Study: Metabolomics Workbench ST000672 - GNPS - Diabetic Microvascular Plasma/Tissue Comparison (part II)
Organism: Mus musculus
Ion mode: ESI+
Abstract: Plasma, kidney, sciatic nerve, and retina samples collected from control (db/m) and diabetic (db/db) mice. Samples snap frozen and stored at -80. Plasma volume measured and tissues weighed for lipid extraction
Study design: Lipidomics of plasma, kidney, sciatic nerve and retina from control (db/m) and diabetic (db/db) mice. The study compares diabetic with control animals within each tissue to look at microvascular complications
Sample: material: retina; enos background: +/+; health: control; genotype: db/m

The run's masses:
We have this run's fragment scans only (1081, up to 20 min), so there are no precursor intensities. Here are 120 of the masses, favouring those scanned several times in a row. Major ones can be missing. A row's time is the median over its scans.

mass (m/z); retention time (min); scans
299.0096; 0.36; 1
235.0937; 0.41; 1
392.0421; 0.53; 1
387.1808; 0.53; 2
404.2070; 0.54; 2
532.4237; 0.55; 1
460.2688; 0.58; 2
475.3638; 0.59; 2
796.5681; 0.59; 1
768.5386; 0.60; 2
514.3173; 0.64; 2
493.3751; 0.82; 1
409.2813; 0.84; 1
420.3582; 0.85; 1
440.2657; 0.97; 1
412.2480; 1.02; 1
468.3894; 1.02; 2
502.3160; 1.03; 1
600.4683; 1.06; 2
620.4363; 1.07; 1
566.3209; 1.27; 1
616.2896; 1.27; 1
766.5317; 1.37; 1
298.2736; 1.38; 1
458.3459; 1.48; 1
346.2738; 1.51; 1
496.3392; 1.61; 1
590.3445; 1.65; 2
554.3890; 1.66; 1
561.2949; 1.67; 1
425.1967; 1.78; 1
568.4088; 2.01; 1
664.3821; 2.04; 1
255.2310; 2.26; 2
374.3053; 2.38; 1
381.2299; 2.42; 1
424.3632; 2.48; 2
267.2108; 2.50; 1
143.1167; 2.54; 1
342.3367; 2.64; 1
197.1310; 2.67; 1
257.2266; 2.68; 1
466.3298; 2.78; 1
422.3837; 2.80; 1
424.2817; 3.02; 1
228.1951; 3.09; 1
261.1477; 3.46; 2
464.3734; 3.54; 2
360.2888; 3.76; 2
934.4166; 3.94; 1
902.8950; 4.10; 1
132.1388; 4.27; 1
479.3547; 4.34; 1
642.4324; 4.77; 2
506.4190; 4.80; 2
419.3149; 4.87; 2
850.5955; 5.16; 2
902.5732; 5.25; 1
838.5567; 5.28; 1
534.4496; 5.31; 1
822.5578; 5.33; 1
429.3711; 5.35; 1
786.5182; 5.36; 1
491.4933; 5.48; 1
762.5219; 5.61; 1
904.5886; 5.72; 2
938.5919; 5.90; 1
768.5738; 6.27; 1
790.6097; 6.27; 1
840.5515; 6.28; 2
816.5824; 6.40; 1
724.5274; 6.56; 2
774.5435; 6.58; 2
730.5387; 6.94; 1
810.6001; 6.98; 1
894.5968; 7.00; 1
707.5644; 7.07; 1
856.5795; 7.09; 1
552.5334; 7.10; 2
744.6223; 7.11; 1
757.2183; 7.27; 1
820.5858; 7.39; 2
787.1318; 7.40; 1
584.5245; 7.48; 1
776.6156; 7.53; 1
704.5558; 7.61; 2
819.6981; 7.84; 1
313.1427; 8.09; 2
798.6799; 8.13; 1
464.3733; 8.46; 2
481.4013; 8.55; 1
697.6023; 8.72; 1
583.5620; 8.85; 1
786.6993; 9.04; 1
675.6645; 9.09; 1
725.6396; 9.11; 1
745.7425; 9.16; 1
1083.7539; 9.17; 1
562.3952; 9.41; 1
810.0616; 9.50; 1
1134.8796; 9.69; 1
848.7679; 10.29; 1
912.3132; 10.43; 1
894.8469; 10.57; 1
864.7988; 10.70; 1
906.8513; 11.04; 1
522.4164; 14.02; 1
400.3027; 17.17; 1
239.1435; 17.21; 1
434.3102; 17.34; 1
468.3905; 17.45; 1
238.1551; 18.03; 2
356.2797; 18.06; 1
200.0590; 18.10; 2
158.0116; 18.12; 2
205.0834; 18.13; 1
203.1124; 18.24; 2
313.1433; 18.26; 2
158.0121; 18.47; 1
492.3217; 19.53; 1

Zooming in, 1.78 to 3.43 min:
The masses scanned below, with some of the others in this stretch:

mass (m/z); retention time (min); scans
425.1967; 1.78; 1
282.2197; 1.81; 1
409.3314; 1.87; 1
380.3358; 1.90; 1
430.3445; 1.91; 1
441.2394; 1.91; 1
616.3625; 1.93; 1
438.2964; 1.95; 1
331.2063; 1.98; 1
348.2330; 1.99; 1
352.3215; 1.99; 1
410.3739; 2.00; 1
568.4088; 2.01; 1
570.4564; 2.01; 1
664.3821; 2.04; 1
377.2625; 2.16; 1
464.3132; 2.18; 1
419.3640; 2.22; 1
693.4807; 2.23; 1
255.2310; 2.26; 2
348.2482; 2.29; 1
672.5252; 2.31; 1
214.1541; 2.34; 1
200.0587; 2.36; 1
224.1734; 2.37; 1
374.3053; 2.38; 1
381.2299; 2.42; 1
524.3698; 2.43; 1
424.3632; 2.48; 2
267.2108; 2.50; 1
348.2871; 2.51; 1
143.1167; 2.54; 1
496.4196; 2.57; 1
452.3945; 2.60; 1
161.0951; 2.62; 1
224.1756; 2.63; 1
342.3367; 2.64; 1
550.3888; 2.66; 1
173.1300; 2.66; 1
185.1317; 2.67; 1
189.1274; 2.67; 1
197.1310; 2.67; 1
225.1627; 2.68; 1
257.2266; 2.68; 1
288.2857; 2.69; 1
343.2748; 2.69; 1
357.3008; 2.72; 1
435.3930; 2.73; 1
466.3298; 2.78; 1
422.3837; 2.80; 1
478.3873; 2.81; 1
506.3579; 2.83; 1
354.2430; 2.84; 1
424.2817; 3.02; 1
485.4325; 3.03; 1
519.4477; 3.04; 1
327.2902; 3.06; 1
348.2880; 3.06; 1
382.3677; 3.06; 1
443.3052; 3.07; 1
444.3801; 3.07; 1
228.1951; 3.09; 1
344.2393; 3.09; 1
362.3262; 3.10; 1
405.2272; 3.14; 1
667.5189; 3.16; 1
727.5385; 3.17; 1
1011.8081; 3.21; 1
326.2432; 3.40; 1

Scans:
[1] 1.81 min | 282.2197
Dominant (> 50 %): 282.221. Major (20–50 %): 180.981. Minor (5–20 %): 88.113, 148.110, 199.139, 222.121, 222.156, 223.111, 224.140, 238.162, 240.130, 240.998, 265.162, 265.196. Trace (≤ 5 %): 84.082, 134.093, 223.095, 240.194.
By mass alone: 88.113 C5H14N+, 84.082 C5H10N+.

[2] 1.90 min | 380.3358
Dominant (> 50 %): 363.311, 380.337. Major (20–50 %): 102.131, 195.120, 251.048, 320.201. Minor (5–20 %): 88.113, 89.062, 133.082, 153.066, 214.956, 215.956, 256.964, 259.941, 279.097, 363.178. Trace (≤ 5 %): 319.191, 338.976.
Neutral losses: NH3 to 363.311. Ion formula probably C20H46NO5+. This scan alone may not settle the call.

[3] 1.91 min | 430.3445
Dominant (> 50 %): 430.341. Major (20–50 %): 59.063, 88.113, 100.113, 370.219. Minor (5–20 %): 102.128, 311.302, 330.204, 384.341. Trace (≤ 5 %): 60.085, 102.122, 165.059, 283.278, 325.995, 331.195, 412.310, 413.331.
Neutral losses: CH2O2 to 384.341. By mass alone: 102.128 C6H16N+, 100.113 C6H14N+, 88.113 C5H14N+.

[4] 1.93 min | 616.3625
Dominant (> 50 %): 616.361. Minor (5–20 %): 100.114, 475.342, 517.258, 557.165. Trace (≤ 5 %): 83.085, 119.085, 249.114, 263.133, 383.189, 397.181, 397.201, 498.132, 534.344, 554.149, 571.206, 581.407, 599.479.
Neutral losses: C2H8NO4P to 475.342. By mass alone: 119.085 C9H11+, 83.085 C6H11+.

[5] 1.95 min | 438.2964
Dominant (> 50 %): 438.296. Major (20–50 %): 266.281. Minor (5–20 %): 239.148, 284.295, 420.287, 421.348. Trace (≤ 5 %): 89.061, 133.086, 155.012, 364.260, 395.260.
Neutral losses: H2O to 420.287. Assigned ions: 420.287 C21H43NO5P+, 284.295 C18H38NO+. Composition C21H45NO6P+; not identified further.

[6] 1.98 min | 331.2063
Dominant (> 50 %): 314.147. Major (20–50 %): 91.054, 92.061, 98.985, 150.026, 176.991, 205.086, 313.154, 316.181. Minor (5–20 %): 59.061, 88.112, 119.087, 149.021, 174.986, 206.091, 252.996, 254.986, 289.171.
Ion formula probably C24H27O+. This ion alone may not settle the call. Much of the strong signal is not assigned to this ion.

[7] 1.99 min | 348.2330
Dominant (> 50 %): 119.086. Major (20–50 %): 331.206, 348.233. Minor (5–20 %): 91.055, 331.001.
Neutral losses: NH3 to 331.206. Assigned ions: 331.206 C24H27O+, 119.086 C9H11+, 91.055 C7H7+. Likely formula C24H26O ([M+NH4]+, ion C24H30NO+).
Structure candidates for C24H26O [M+NH4]+, most likely first: 2,4-Bis(1-methyl-1-phenylethyl)phenol, CC(C)(c1ccccc1)c1ccc(O)c(C(C)(C)c2ccccc2)c1 0.18 | 3,5-bis(2-phenylpropan-2-yl)phenol, CC(C)(c1ccccc1)c1cc(O)cc(C(C)(C)c2ccccc2)c1 0.03 | none of these 0.79

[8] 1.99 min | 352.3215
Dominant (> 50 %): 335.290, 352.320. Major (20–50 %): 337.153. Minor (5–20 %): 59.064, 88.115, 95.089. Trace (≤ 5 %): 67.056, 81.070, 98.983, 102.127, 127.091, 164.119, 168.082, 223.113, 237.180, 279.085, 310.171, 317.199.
Ion formula probably C22H42NO2+. This scan alone may not settle the call.

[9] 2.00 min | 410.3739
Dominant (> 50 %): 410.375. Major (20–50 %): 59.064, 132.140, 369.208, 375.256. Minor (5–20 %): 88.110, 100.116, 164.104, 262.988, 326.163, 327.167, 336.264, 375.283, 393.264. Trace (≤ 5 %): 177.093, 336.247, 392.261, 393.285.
No annotation.

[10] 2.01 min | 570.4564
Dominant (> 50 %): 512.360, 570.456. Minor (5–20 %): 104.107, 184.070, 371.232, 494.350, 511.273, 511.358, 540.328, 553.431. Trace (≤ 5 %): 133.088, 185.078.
Neutral losses: NH3 to 553.431. Likely formula C29H60O9 ([M+NH4]+, ion C29H64NO9+). Much of the strong signal is not assigned to this ion.

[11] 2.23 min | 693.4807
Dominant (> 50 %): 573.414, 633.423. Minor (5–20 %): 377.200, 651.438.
Candidate ion formulas, none certain: C35H70N2O9P+ 0.12.

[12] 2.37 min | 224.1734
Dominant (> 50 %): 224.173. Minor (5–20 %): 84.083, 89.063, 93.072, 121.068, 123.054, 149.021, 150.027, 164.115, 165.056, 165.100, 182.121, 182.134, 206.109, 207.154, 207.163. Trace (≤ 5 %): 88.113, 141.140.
Neutral losses: C3H9N to 165.100. By mass alone: 141.140 C8H17N2+, 88.113 C5H14N+.

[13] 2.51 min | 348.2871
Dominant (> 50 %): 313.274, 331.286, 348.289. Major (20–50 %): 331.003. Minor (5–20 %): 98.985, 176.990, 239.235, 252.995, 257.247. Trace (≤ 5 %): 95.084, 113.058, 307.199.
Composition C20H39NNaO2+; not identified further. This ion alone may not settle the call.

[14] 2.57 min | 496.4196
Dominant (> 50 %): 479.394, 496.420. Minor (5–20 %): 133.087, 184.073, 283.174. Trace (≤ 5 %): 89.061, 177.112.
Assigned product ions: 479.394 C26H55O7+, 283.174 C12H27O7+. Likely formula C26H54O7 ([M+NH4]+, ion C26H58NO7+). Likely class: Organooxygen compounds.

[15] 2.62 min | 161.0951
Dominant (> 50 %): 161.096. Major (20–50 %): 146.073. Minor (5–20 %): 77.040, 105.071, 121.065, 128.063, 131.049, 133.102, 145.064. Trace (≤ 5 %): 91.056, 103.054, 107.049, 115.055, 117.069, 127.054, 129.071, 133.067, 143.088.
Peaks explained: 145.064 C10H9O+, 133.102 C10H13+, 131.049 C9H7O+, 121.065 C8H9O+, 105.071 C8H9+, 77.040 C6H5+. Composition C11H13O+; not identified further.

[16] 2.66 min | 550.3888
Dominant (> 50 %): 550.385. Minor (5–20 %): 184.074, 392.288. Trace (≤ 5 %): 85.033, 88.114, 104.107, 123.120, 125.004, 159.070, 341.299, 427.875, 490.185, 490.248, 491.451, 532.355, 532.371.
Peaks explained: 184.074 C5H15NO4P+, 104.107 C5H14NO+. Fragments are those of a lysophosphatidylcholine. Mass fits LPC 20:1, C28H56NO7P, as [M+H]+. Double-bond position and branching are not determined.

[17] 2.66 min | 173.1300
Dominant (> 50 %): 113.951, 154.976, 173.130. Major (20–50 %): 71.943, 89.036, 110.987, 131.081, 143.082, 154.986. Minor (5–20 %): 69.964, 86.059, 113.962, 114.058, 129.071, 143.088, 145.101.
Neutral losses: C3H9N to 114.058. By mass alone: 131.081 C5H11N2O2+.

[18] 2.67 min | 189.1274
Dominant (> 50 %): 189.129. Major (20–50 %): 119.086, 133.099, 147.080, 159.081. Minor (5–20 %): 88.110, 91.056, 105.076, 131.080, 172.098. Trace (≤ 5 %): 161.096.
Neutral losses: C3H6 to 147.080. Likely formula C13H16O ([M+H]+, ion C13H17O+).
Structure candidates for C13H16O [M+H]+, most likely first: 3-methyl-6-prop-2-enyl-2,3-dihydro-1H-inden-5-ol, C=CCc1cc2c(cc1O)C(C)CC2 0.11 | none of these 0.89

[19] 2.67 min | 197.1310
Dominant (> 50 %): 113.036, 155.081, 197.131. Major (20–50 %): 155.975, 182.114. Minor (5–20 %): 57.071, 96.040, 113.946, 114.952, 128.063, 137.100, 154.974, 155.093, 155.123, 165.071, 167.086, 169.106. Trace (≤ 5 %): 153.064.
Ion formula probably C13H18Na+. This ion alone may not settle the call. Much of the strong signal is not assigned to this ion.

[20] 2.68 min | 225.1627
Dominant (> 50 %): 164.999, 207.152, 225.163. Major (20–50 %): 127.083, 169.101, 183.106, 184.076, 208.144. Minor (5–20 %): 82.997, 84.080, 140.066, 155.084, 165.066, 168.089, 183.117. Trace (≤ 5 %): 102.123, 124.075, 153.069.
Neutral losses: H2O to 207.152, C4H8 to 169.101. By mass alone: 169.101 C13H13+.

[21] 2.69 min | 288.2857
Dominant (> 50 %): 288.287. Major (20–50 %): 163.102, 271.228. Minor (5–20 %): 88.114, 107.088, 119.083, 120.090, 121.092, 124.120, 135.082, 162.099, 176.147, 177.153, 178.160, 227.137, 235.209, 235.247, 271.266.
Unassigned.

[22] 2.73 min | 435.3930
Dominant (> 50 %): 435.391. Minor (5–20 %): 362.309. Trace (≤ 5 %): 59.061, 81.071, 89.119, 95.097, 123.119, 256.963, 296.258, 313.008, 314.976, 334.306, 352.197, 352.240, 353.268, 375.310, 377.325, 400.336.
By mass alone: 81.071 C6H9+, 59.061 C2H7N2+.

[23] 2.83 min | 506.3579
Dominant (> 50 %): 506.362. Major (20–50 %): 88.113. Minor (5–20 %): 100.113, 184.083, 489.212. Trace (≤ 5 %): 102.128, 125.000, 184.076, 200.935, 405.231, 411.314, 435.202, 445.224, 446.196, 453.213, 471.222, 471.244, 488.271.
By mass alone: 102.128 C6H16N+, 100.113 C6H14N+.

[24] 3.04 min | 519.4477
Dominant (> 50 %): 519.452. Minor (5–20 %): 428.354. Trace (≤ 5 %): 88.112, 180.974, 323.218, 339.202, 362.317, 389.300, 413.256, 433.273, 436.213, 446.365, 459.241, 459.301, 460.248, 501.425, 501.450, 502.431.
By mass alone: 88.112 C5H14N+.

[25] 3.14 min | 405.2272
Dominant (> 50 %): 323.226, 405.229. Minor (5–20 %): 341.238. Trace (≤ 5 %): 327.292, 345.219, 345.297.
Candidate ion formulas, none certain: C24H29N4O2+ 0.13.

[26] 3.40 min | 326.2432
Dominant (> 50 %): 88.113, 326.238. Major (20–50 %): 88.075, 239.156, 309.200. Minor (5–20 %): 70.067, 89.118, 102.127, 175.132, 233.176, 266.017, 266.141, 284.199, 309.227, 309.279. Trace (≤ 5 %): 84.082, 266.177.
By mass alone: 102.127 C6H16N+, 88.113 C5H14N+, 88.075 C4H10NO+. Candidate ion formulas, none certain: C17H32N3O3+ 0.10.

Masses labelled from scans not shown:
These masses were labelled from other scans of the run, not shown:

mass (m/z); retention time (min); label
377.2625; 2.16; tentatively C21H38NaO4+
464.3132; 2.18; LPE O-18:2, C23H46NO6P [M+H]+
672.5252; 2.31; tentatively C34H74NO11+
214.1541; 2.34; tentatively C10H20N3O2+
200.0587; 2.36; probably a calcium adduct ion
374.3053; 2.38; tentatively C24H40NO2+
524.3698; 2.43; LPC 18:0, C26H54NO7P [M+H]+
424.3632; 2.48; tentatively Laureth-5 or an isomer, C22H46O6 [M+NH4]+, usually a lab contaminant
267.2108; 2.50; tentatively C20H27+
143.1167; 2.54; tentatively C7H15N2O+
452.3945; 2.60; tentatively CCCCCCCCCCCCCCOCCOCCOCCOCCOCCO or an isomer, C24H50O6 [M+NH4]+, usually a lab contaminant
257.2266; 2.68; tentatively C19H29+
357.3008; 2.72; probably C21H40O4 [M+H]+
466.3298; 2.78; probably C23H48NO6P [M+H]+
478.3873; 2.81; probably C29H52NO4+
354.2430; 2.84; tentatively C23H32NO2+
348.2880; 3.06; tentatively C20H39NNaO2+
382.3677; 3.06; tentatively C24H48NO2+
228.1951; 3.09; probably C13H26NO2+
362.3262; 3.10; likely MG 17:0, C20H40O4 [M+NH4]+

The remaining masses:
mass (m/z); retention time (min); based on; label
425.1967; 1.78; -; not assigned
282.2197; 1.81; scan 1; not assigned
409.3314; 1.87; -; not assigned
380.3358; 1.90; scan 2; tentatively C20H46NO5+
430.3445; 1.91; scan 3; not assigned
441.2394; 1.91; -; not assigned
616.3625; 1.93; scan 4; not assigned
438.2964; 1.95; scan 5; probably C21H45NO6P+
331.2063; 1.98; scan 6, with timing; probably [M+H]+ of the molecule that gives 348.2330 (C24H26O)
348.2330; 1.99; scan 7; probably C24H26O [M+NH4]+
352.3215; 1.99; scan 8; tentatively C22H42NO2+
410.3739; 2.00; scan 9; not assigned
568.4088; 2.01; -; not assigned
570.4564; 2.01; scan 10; probably C29H60O9 [M+NH4]+ (the spectrum may be mixed)
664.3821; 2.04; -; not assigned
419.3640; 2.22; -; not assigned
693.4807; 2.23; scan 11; not assigned
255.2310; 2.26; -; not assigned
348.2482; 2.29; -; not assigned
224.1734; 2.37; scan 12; not assigned
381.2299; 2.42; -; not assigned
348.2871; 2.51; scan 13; probably C20H39NNaO2+
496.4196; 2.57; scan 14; probably C26H54O7 [M+NH4]+
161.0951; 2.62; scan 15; C11H13O+
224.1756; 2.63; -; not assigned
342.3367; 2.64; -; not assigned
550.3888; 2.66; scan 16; LPC 20:1, C28H56NO7P [M+H]+
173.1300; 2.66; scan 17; not assigned
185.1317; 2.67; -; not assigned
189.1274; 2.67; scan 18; probably C13H16O [M+H]+
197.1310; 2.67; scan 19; tentatively C13H18Na+ (the spectrum may be mixed)
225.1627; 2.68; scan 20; not assigned
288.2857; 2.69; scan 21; not assigned
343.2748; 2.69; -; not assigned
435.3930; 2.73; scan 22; not assigned
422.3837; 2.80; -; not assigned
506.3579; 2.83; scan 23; not assigned
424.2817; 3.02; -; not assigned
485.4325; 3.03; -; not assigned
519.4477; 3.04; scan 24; not assigned
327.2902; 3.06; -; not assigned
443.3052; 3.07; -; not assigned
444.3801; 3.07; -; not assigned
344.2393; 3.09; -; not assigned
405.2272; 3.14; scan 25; not assigned
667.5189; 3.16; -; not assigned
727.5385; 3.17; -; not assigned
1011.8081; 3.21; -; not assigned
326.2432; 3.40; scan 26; not assigned

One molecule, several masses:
- At 1.99 min, 2 masses probably come from one molecule, C24H26O: 348.2330 [M+NH4]+ and 331.2063 [M+H]+.